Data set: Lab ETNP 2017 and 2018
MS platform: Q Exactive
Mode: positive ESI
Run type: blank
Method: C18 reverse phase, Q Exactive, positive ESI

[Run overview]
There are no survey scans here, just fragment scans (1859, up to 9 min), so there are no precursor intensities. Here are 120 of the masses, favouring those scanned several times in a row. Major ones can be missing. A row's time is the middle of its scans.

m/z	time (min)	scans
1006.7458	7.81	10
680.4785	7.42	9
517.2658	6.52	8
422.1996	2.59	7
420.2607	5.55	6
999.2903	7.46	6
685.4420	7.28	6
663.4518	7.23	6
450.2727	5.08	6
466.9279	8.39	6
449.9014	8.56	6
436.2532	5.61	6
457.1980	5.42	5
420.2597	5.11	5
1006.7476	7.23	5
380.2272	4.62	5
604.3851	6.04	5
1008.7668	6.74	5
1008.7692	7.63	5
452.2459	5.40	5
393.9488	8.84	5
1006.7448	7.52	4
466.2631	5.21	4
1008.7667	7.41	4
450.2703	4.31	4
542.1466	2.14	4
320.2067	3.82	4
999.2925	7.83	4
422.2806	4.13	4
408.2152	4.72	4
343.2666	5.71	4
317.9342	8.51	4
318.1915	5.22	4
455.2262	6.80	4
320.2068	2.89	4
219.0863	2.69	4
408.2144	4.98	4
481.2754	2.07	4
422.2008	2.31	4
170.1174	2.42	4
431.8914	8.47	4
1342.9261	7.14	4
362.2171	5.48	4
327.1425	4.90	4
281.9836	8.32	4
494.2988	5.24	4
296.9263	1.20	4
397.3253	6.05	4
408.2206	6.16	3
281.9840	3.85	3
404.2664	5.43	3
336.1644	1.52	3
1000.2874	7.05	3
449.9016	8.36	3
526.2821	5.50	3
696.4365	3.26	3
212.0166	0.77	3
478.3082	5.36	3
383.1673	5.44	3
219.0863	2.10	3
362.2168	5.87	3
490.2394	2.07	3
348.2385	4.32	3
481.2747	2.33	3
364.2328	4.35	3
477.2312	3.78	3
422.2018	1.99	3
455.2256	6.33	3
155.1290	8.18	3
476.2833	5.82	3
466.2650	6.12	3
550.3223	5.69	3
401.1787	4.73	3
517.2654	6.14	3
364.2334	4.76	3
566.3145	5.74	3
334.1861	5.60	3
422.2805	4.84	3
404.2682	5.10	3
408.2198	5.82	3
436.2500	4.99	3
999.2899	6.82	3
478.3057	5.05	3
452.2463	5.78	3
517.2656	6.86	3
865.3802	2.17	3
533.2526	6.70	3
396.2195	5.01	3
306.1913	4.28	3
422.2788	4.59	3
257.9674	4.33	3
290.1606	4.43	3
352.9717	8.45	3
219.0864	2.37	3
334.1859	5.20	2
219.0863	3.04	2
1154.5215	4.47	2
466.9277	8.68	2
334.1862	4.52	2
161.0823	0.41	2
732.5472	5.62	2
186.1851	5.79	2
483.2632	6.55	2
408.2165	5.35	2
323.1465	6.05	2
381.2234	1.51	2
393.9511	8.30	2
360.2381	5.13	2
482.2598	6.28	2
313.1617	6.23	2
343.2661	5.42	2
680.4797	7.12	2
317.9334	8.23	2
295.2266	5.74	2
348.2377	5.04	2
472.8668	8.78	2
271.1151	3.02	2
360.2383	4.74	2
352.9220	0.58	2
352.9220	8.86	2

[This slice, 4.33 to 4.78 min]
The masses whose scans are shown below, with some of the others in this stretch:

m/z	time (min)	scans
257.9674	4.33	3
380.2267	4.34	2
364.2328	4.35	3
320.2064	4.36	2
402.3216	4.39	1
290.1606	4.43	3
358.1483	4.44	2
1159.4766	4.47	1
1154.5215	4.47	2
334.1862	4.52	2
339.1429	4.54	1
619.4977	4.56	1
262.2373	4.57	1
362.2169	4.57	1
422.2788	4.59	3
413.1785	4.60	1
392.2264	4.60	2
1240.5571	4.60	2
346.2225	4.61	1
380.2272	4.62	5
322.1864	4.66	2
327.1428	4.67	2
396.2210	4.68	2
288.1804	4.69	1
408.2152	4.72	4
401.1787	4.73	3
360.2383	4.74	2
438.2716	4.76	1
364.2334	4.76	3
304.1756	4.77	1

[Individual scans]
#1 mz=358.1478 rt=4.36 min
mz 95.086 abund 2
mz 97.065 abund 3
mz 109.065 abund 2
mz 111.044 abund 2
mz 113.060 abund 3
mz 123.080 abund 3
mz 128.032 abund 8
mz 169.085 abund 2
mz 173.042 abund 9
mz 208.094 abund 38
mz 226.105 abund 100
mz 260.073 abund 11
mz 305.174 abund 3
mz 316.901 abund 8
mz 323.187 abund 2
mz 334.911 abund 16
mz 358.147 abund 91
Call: C14H25NNaO8+; most likely C14H25NO8 as [M+Na]+. No structure assigned. Estimated probability 0.97.
Candidates for C14H25NO8 [M+Na]+, with the chance of each:
  CCCCCC(=O)NC(COC1OCC(O)C(O)C1O)C(=O)O (in silico) (0.10)
  not listed (0.90)
Annotated peaks:
  128.032 C3H7NNaO3+
  173.042 C5H10NaO5+
  208.094 C9H15NNaO3+
  226.105 C9H17NNaO4+
  260.073 C8H15NNaO7+
  358.147 precursor

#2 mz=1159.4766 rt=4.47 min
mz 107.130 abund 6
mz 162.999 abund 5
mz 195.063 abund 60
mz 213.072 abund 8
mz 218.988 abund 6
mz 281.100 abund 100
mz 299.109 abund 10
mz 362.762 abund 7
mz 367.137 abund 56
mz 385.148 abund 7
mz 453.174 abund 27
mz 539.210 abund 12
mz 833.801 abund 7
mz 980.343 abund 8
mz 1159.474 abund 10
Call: C52H80NaO27+; most likely C52H80O27 as [M+Na]+. No structure assigned. Estimated probability 0.82. Class: Carboxylic acids and derivatives. This ion alone may not settle the call.
Annotated peaks:
  195.063 C8H12NaO4+
  281.100 C12H18NaO6+
  367.137 C16H24NaO8+
  453.174 C20H30NaO10+
  1159.474 precursor

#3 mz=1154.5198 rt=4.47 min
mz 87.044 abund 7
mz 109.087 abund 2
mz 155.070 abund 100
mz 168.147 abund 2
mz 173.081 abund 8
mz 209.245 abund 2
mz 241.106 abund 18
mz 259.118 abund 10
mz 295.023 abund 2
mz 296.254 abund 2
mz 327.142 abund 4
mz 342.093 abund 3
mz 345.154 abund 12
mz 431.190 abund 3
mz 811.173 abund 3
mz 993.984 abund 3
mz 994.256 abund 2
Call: Comes out with scan 2, and the two masses fit one molecule, C52H80O27, as [M+Na]+ there and [M+NH4]+ here. The ion is then C52H84NO27+.
Candidates for C52H80O27 [M+NH4]+, with the chance of each:
  CC(O)CC(=O)OC(C)CC(=O)OC(C)CC(=O)OC(C)CC(=O)OC(C)CC(=O)OC(C)CC(=O)OC(C)CC(=O)OC(C)CC(=O)OC(C)CC(=O)OC(C)CC(=O)OC(C)CC(=O)OC(C)CC(=O)OC(C)CC(=O)O (in silico) (0.19)
  not listed (0.81)
Annotated peaks:
  87.044 C4H7O2+
  155.070 C8H11O3+
  173.081 C8H13O4+
  259.118 C12H19O6+
  345.154 C16H25O8+

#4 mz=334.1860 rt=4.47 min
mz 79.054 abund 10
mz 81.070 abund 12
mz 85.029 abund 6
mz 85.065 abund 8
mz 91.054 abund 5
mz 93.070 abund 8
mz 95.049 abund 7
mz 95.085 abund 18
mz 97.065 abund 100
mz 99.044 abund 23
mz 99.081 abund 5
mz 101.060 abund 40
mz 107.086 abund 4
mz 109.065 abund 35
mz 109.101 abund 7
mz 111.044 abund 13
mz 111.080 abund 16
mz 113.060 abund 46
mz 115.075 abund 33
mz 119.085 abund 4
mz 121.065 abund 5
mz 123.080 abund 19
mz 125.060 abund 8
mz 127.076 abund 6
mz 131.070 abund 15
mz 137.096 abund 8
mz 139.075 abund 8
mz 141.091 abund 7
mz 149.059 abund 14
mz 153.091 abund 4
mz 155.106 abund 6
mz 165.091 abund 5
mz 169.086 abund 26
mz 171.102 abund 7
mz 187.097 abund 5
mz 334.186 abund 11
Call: C15H28NO7+; most likely C15H24O7 as [M+NH4]+. No structure assigned. Estimated probability 0.88.
Candidates for C15H24O7 [M+NH4]+, with the chance of each:
  CC1(C)OCC(C2OC(C)(C)OC2C2OC(C)(C)OC2=O)O1 (0.11)
  not listed (0.89)
Annotated peaks:
  79.054 C6H7+
  81.070 C6H9+
  85.029 C4H5O2+
  85.065 C5H9O+
  91.054 C7H7+
  93.070 C7H9+
  95.049 C6H7O+
  95.085 C7H11+
  97.065 C6H9O+
  99.044 C5H7O2+
  99.081 C6H11O+
  101.060 C5H9O2+
  107.086 C8H11+
  109.065 C7H9O+
  109.101 C8H13+
  111.044 C6H7O2+
  111.080 C7H11O+
  113.060 C6H9O2+
  115.075 C6H11O2+
  121.065 C8H9O+
  125.060 C7H9O2+
  127.076 C7H11O2+
  131.070 C6H11O3+
  137.096 C9H13O+
  139.075 C8H11O2+
  141.091 C8H13O2+
  149.059 C9H9O2+
  153.091 C9H13O2+
  155.106 C9H15O2+
  165.091 C10H13O2+
  169.086 C9H13O3+
  171.102 C9H15O3+
  187.097 C9H15O4+
  334.186 precursor

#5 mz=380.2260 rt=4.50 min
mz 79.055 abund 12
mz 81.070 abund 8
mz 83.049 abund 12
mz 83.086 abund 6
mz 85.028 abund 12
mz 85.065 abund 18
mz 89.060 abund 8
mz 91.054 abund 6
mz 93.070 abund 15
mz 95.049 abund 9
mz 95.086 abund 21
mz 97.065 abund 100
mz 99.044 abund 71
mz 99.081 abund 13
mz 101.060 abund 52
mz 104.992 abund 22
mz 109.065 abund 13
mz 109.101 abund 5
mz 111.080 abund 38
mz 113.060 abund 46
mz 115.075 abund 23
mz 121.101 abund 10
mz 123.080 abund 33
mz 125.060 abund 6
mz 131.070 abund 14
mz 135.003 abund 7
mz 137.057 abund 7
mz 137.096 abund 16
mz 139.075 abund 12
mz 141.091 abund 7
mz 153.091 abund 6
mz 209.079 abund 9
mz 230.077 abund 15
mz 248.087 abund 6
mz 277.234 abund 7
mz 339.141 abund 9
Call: C17H34NO8+; most likely C17H30O8 as [M+NH4]+. No structure assigned. Estimated probability 0.91.
Annotated peaks:
  79.055 C6H7+
  81.070 C6H9+
  83.049 C5H7O+
  83.086 C6H11+
  85.028 C4H5O2+
  85.065 C5H9O+
  89.060 C4H9O2+
  91.054 C7H7+
  93.070 C7H9+
  95.049 C6H7O+
  95.086 C7H11+
  97.065 C6H9O+
  99.044 C5H7O2+
  99.081 C6H11O+
  101.060 C5H9O2+
  109.065 C7H9O+
  109.101 C8H13+
  111.080 C7H11O+
  113.060 C6H9O2+
  115.075 C6H11O2+
  121.101 C9H13+
  125.060 C7H9O2+
  131.070 C6H11O3+
  137.096 C9H13O+
  139.075 C8H11O2+
  141.091 C8H13O2+
  153.091 C9H13O2+

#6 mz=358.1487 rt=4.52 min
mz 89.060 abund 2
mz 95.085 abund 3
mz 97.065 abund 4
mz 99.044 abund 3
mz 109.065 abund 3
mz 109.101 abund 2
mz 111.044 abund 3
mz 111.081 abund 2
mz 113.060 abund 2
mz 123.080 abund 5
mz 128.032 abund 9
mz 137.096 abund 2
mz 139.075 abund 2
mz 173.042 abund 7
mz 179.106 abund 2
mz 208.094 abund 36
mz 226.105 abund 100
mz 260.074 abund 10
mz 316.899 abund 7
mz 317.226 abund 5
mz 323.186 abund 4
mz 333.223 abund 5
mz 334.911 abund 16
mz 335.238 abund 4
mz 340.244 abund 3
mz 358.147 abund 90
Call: C14H25NNaO8+; most likely C14H25NO8 as [M+Na]+. No structure assigned. Estimated probability 0.94.
Annotated peaks:
  97.065 C6H9O+
  128.032 C3H7NNaO3+
  173.042 C5H10NaO5+
  208.094 C9H15NNaO3+
  226.105 C9H17NNaO4+
  260.074 C8H15NNaO7+
  358.147 precursor

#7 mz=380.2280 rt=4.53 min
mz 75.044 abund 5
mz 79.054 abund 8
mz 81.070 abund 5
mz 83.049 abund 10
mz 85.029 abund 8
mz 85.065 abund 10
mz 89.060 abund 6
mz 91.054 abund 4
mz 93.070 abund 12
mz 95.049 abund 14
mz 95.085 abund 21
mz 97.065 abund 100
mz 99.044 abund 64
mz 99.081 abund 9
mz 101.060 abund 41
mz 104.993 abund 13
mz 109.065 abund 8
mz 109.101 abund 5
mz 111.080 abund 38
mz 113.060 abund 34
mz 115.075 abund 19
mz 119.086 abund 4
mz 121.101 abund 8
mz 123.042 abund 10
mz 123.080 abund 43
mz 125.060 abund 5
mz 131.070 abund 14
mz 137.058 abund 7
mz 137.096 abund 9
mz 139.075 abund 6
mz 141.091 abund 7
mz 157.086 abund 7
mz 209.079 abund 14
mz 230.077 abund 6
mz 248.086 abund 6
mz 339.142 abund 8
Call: C17H34NO8+; most likely C17H30O8 as [M+NH4]+. No structure assigned. Estimated probability 0.92.
Annotated peaks:
  75.044 C3H7O2+
  79.054 C6H7+
  81.070 C6H9+
  83.049 C5H7O+
  85.029 C4H5O2+
  85.065 C5H9O+
  89.060 C4H9O2+
  91.054 C7H7+
  93.070 C7H9+
  95.049 C6H7O+
  95.085 C7H11+
  97.065 C6H9O+
  99.044 C5H7O2+
  99.081 C6H11O+
  101.060 C5H9O2+
  109.065 C7H9O+
  109.101 C8H13+
  111.080 C7H11O+
  113.060 C6H9O2+
  115.075 C6H11O2+
  119.086 C9H11+
  121.101 C9H13+
  125.060 C7H9O2+
  131.070 C6H11O3+
  137.096 C9H13O+
  139.075 C8H11O2+
  141.091 C8H13O2+
  157.086 C8H13O3+

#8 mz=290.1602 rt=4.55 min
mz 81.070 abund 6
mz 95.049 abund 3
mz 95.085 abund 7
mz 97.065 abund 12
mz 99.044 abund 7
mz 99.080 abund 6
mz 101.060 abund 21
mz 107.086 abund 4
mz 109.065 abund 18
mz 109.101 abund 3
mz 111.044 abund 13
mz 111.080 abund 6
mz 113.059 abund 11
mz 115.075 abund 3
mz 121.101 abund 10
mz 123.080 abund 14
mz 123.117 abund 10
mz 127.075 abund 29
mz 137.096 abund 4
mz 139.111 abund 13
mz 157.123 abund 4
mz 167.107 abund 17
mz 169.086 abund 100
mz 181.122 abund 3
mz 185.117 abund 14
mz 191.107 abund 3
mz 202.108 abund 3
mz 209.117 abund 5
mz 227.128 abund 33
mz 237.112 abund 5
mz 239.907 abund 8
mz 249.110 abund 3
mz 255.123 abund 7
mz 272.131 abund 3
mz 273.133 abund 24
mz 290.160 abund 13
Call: Ion formula C13H24NO6+; adduct and structure open. Estimated probability 0.99.
Annotated peaks:
  81.070 C6H9+
  95.085 C7H11+
  97.065 C6H9O+
  99.044 C5H7O2+
  99.080 C6H11O+
  101.060 C5H9O2+
  109.065 C7H9O+
  111.044 C6H7O2+
  111.080 C7H11O+
  113.059 C6H9O2+
  121.101 C9H13+
  123.117 C9H15+
  127.075 C7H11O2+
  137.096 C9H13O+
  139.111 C9H15O+
  167.107 C10H15O2+
  169.086 C9H13O3+
  185.117 C10H17O3+
  209.117 C12H17O3+
  227.128 C12H19O4+
  237.112 C13H17O4+
  255.123 C13H19O5+
  273.133 C13H21O6+
  290.160 precursor

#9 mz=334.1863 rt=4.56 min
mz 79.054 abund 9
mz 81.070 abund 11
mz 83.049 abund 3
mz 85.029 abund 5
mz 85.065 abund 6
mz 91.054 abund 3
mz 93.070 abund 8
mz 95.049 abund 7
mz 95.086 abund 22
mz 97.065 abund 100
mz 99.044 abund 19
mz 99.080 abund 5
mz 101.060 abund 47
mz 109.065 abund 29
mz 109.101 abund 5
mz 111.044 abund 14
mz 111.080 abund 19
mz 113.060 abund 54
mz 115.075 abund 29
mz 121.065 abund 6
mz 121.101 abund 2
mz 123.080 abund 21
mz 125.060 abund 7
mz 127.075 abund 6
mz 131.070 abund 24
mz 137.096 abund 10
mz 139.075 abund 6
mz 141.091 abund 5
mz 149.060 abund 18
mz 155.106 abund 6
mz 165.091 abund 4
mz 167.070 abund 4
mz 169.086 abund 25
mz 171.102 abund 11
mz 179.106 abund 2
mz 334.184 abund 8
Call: C15H28NO7+; most likely C15H24O7 as [M+NH4]+. No structure assigned. Estimated probability 0.93.
Annotated peaks:
  79.054 C6H7+
  81.070 C6H9+
  85.029 C4H5O2+
  85.065 C5H9O+
  93.070 C7H9+
  95.049 C6H7O+
  95.086 C7H11+
  97.065 C6H9O+
  99.044 C5H7O2+
  99.080 C6H11O+
  101.060 C5H9O2+
  109.065 C7H9O+
  109.101 C8H13+
  111.044 C6H7O2+
  111.080 C7H11O+
  113.060 C6H9O2+
  115.075 C6H11O2+
  121.065 C8H9O+
  125.060 C7H9O2+
  127.075 C7H11O2+
  131.070 C6H11O3+
  137.096 C9H13O+
  139.075 C8H11O2+
  141.091 C8H13O2+
  149.060 C9H9O2+
  155.106 C9H15O2+
  167.070 C9H11O3+
  169.086 C9H13O3+
  171.102 C9H15O3+
  334.184 precursor

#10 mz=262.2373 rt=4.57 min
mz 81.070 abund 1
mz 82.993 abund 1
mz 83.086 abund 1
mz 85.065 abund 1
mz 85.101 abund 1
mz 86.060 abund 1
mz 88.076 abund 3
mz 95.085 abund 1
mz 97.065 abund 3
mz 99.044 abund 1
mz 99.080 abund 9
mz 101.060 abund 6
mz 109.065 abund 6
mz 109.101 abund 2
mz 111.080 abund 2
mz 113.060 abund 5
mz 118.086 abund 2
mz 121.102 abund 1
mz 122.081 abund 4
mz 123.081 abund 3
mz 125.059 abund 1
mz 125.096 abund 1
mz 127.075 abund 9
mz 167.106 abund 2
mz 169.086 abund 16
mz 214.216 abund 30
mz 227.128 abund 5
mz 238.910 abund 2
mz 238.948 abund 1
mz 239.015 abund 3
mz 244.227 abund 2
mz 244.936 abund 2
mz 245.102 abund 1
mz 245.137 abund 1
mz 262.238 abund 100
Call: Ion formula probably C14H32NO3+. Estimated probability 0.69.
Candidates for C14H32NO3 [M]+, with the chance of each:
  CCCCCCCCCC[N+](O)(CCO)CCO (in silico) (0.14)
  not listed (0.86)
Annotated peaks:
  88.076 C4H10NO+
  97.065 C6H9O+
  99.080 C6H11O+
  101.060 C5H9O2+
  109.065 C7H9O+
  109.101 C8H13+
  111.080 C7H11O+
  113.060 C6H9O2+
  118.086 C5H12NO2+
  121.102 C9H13+
  122.081 C4H12NO3+
  127.075 C7H11O2+
  214.216 C13H28NO+
  244.227 C14H30NO2+
  262.238 precursor

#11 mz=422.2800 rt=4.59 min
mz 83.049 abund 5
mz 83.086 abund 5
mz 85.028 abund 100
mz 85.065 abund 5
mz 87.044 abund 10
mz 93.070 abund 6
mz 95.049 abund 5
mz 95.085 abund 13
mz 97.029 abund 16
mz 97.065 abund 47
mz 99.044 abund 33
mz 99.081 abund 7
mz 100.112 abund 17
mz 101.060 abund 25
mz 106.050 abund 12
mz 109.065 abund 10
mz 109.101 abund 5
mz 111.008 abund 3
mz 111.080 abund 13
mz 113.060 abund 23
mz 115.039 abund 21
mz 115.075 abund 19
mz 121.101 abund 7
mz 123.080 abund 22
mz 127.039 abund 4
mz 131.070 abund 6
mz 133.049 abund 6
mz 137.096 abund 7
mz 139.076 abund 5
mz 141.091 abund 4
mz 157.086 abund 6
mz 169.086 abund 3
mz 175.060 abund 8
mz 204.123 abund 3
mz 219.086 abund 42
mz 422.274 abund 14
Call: Low-mass fragments fit 157.086 C8H13O3+, 137.096 C9H13O+, 131.070 C6H11O3+, 121.101 C9H13+, 115.075 C6H11O2+, 115.039 C5H7O3+, 113.060 C6H9O2+, 111.080 C7H11O+, 109.101 C8H13+, 109.065 C7H9O+, 106.050 C3H8NO3+, 101.060 C5H9O2+, 100.112 C6H14N+, 99.081 C6H11O+, 99.044 C5H7O2+, 97.065 C6H9O+, 97.029 C5H5O2+, 95.085 C7H11+, 93.070 C7H9+, 87.044 C4H7O2+, 85.065 C5H9O+, 85.028 C4H5O2+, 83.049 C5H7O+. Formula: undetermined. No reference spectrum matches.

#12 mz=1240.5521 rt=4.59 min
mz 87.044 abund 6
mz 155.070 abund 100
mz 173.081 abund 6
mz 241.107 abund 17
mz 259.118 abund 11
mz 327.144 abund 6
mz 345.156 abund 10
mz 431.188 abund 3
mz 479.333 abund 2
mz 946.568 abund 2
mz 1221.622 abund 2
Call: C56H90NO29+; most likely C56H86O29 as [M+NH4]+. No structure assigned. Estimated probability 0.95. Class: Carboxylic acids and derivatives.
Candidates for C56H86O29 [M+NH4]+, with the chance of each:
  CC(O)CC(=O)OC(C)CC(=O)OC(C)CC(=O)OC(C)CC(=O)OC(C)CC(=O)OC(C)CC(=O)OC(C)CC(=O)OC(C)CC(=O)OC(C)CC(=O)OC(C)CC(=O)OC(C)CC(=O)OC(C)CC(=O)OC(C)CC(=O)OC(C)CC(=O)O (in silico) (0.21)
  not listed (0.79)
Annotated peaks:
  87.044 C4H7O2+
  155.070 C8H11O3+
  173.081 C8H13O4+
  241.107 C12H17O5+
  259.118 C12H19O6+
  327.144 C16H23O7+
  345.156 C19H23NO5+•

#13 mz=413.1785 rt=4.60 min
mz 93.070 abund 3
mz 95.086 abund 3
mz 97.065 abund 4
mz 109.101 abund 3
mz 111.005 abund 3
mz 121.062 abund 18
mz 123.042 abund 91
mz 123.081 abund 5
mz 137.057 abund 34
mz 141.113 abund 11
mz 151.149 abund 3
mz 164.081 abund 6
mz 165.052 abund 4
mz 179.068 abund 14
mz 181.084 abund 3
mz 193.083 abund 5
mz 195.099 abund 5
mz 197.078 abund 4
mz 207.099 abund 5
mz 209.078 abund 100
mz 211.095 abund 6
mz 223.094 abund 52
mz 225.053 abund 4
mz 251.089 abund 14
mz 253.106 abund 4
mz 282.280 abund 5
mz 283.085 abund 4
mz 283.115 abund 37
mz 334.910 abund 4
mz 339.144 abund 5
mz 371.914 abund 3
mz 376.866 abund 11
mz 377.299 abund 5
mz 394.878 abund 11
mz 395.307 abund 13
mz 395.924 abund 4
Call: C18H30NaO9+; most likely C18H30O9 as [M+Na]+. No structure assigned. Estimated probability 0.80.
Annotated peaks:
  121.062 C6H10NaO+
  123.042 C5H8NaO2+
  137.057 C6H10NaO2+
  179.068 C8H12NaO3+
  193.083 C9H14NaO3+
  195.099 C9H16NaO3+
  197.078 C8H14NaO4+
  207.099 C10H16NaO3+
  209.078 C9H14NaO4+
  211.095 C9H16NaO4+
  223.094 C10H16NaO4+
  251.089 C11H16NaO5+
  283.115 C12H20NaO6+
  339.144 C17H23O7+

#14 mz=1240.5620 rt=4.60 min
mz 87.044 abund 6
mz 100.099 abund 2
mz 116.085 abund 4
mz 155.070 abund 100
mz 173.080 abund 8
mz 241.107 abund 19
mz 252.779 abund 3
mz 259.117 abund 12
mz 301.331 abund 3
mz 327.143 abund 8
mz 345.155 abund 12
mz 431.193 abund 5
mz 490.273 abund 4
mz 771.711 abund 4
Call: C56H90NO29+; most likely C56H86O29 as [M+NH4]+. No structure assigned. Estimated probability 0.94. Class: Carboxylic acids and derivatives.
Candidates for C56H86O29 [M+NH4]+, with the chance of each:
  CC(O)CC(=O)OC(C)CC(=O)OC(C)CC(=O)OC(C)CC(=O)OC(C)CC(=O)OC(C)CC(=O)OC(C)CC(=O)OC(C)CC(=O)OC(C)CC(=O)OC(C)CC(=O)OC(C)CC(=O)OC(C)CC(=O)OC(C)CC(=O)OC(C)CC(=O)O (in silico) (0.21)
  not listed (0.79)
Annotated peaks:
  87.044 C4H7O2+
  155.070 C8H11O3+
  173.080 C8H13O4+
  241.107 C12H17O5+
  259.117 C12H19O6+
  327.143 C16H23O7+
  345.155 C16H25O8+
  431.193 C20H31O10+

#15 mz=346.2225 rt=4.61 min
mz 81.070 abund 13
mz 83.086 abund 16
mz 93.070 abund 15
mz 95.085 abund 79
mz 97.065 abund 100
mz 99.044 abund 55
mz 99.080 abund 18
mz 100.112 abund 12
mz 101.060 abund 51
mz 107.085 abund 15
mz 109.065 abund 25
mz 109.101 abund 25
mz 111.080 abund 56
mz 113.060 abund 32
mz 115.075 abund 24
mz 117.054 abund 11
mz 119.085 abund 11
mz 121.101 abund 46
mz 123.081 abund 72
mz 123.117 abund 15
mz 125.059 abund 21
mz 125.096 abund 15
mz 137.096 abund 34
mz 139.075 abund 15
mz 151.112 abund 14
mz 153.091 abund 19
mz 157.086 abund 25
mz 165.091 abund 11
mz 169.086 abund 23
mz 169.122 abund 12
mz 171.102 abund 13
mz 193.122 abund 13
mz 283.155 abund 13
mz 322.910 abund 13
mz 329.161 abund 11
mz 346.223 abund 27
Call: Ion formula C17H32NO6+; adduct and structure open. Estimated probability 0.96.
Annotated peaks:
  81.070 C6H9+
  83.086 C6H11+
  93.070 C7H9+
  95.085 C7H11+
  97.065 C6H9O+
  99.044 C5H7O2+
  99.080 C6H11O+
  101.060 C5H9O2+
  107.085 C8H11+
  109.065 C7H9O+
  109.101 C8H13+
  111.080 C7H11O+
  113.060 C6H9O2+
  115.075 C6H11O2+
  117.054 C5H9O3+
  119.085 C9H11+
  121.101 C9H13+
  123.117 C9H15+
  125.059 C7H9O2+
  125.096 C8H13O+
  137.096 C9H13O+
  139.075 C8H11O2+
  151.112 C10H15O+
  153.091 C9H13O2+
  157.086 C8H13O3+
  165.091 C10H13O2+
  169.086 C9H13O3+
  169.122 C10H17O2+
  171.102 C9H15O3+
  283.155 C15H23O5+
  346.223 precursor

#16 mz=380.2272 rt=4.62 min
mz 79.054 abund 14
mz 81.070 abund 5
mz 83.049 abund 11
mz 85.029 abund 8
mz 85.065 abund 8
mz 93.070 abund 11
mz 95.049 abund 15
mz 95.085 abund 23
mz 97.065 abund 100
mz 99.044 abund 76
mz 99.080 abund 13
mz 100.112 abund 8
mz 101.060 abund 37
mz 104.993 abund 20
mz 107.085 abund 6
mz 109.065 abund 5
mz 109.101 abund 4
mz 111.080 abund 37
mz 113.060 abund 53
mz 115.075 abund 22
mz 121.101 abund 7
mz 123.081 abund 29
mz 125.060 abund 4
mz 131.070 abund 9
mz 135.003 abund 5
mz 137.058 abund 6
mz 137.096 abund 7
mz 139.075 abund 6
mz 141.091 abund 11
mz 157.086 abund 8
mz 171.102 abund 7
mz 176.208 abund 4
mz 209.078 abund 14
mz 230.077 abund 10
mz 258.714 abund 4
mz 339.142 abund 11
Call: C17H34NO8+; most likely C17H30O8 as [M+NH4]+. No structure assigned. Estimated probability 0.92.
Annotated peaks:
  79.054 C6H7+
  81.070 C6H9+
  83.049 C5H7O+
  85.029 C4H5O2+
  85.065 C5H9O+
  93.070 C7H9+
  95.049 C6H7O+
  95.085 C7H11+
  97.065 C6H9O+
  99.044 C5H7O2+
  99.080 C6H11O+
  101.060 C5H9O2+
  107.085 C8H11+
  109.065 C7H9O+
  109.101 C8H13+
  111.080 C7H11O+
  113.060 C6H9O2+
  115.075 C6H11O2+
  121.101 C9H13+
  125.060 C7H9O2+
  131.070 C6H11O3+
  137.096 C9H13O+
  139.075 C8H11O2+
  141.091 C8H13O2+
  157.086 C8H13O3+
  171.102 C9H15O3+

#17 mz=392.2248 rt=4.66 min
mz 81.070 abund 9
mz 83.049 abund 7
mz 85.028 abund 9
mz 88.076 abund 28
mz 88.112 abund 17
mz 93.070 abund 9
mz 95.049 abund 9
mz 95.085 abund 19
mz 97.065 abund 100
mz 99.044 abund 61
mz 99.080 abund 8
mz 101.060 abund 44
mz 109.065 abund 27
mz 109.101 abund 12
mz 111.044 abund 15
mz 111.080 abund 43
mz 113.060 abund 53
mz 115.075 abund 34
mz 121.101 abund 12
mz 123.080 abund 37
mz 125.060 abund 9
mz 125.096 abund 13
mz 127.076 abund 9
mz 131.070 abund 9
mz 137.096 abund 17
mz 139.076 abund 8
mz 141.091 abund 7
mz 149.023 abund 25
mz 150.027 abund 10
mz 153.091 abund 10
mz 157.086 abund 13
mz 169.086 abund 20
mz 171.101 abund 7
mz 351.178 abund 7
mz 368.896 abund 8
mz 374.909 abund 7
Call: Ranked ion formulas (unconfirmed): C22H34NO3S+ 0.60. Top candidate: [M+H]+ of C22H33NO3S. Assuming C22H34NO3S+: fragments: 171.101 C9H15O3+, 169.086 C9H13O3+, 157.086 C8H13O3+, 153.091 C9H13O2+, 149.023 C8H5O3+, 141.091 C8H13O2+, 139.076 C8H11O2+, 137.096 C9H13O+, 131.070 C6H11O3+, 127.076 C7H11O2+, 125.096 C8H13O+, 125.060 C7H9O2+, 121.101 C9H13+, 115.075 C6H11O2+, 113.060 C6H9O2+, 111.080 C7H11O+, 111.044 C6H7O2+, 109.101 C8H13+, 109.065 C7H9O+, 101.060 C5H9O2+, 99.080 C6H11O+, 99.044 C5H7O2+, 97.065 C6H9O+, 95.085 C7H11+, 95.049 C6H7O+, 93.070 C7H9+, 88.112 C5H14N+, 88.076 C4H10NO+, 85.028 C4H5O2+, 83.049 C5H7O+, 81.070 C6H9+. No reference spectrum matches.

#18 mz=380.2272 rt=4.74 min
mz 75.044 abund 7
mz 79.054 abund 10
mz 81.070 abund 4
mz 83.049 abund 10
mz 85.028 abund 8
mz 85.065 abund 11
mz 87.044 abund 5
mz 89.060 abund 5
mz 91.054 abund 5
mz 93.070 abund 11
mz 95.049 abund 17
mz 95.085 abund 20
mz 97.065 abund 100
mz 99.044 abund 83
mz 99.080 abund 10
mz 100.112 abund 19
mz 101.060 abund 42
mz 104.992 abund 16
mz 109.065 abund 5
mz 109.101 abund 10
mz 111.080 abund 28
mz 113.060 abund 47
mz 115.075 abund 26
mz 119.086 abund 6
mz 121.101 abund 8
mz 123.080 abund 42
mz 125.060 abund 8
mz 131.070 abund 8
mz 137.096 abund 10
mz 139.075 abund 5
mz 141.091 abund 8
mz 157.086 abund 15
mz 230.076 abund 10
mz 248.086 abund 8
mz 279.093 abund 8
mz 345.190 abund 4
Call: C17H34NO8+; most likely C17H30O8 as [M+NH4]+. No structure assigned. Estimated probability 0.92.
Annotated peaks:
  75.044 C3H7O2+
  79.054 C6H7+
  81.070 C6H9+
  83.049 C5H7O+
  85.028 C4H5O2+
  85.065 C5H9O+
  87.044 C4H7O2+
  89.060 C4H9O2+
  91.054 C7H7+
  93.070 C7H9+
  95.049 C6H7O+
  95.085 C7H11+
  97.065 C6H9O+
  99.044 C5H7O2+
  99.080 C6H11O+
  101.060 C5H9O2+
  109.065 C7H9O+
  109.101 C8H13+
  111.080 C7H11O+
  113.060 C6H9O2+
  115.075 C6H11O2+
  119.086 C9H11+
  121.101 C9H13+
  125.060 C7H9O2+
  131.070 C6H11O3+
  137.096 C9H13O+
  139.075 C8H11O2+
  141.091 C8H13O2+
  157.086 C8H13O3+
  345.190 C17H29O7+

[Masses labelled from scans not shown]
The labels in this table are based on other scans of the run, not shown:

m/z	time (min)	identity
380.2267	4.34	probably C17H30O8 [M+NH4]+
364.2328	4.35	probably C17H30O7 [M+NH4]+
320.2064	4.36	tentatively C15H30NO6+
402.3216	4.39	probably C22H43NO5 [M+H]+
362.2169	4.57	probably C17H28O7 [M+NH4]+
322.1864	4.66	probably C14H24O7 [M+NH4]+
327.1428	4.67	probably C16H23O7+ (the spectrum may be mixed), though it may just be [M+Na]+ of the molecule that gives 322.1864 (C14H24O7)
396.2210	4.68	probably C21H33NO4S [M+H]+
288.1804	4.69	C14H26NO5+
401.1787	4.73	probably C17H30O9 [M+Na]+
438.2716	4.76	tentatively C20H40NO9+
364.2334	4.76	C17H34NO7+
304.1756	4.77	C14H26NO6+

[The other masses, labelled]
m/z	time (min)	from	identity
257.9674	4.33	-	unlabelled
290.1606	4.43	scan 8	C13H24NO6+
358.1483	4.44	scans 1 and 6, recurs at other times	probably C14H25NO8 [M+Na]+ (perhaps background, or a peak's tail)
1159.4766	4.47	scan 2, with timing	probably [M+Na]+ of the molecule that gives 1154.5215 (C52H80O27)
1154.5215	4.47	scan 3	probably C52H80O27 [M+NH4]+
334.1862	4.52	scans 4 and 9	probably C15H24O7 [M+NH4]+
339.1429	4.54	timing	probably [M+Na]+ of the molecule that gives 334.1862 (C15H24O7)
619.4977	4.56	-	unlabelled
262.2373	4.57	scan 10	tentatively C14H32NO3+
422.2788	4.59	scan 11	unlabelled
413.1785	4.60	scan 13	probably C18H30O9 [M+Na]+
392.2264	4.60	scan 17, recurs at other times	unlabelled (perhaps background, or a peak's tail)
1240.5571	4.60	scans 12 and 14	probably C56H86O29 [M+NH4]+
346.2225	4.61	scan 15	C17H32NO6+
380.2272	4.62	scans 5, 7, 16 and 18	probably C17H30O8 [M+NH4]+
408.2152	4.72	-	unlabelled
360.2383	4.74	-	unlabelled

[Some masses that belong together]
- At 4.47 min, 2 masses probably come from one molecule, C52H80O27: 1154.5215 [M+NH4]+ and 1159.4766 [M+Na]+.
- At 4.52 min, 2 masses probably come from one molecule, C15H24O7: 334.1862 [M+NH4]+ and 339.1429 [M+Na]+.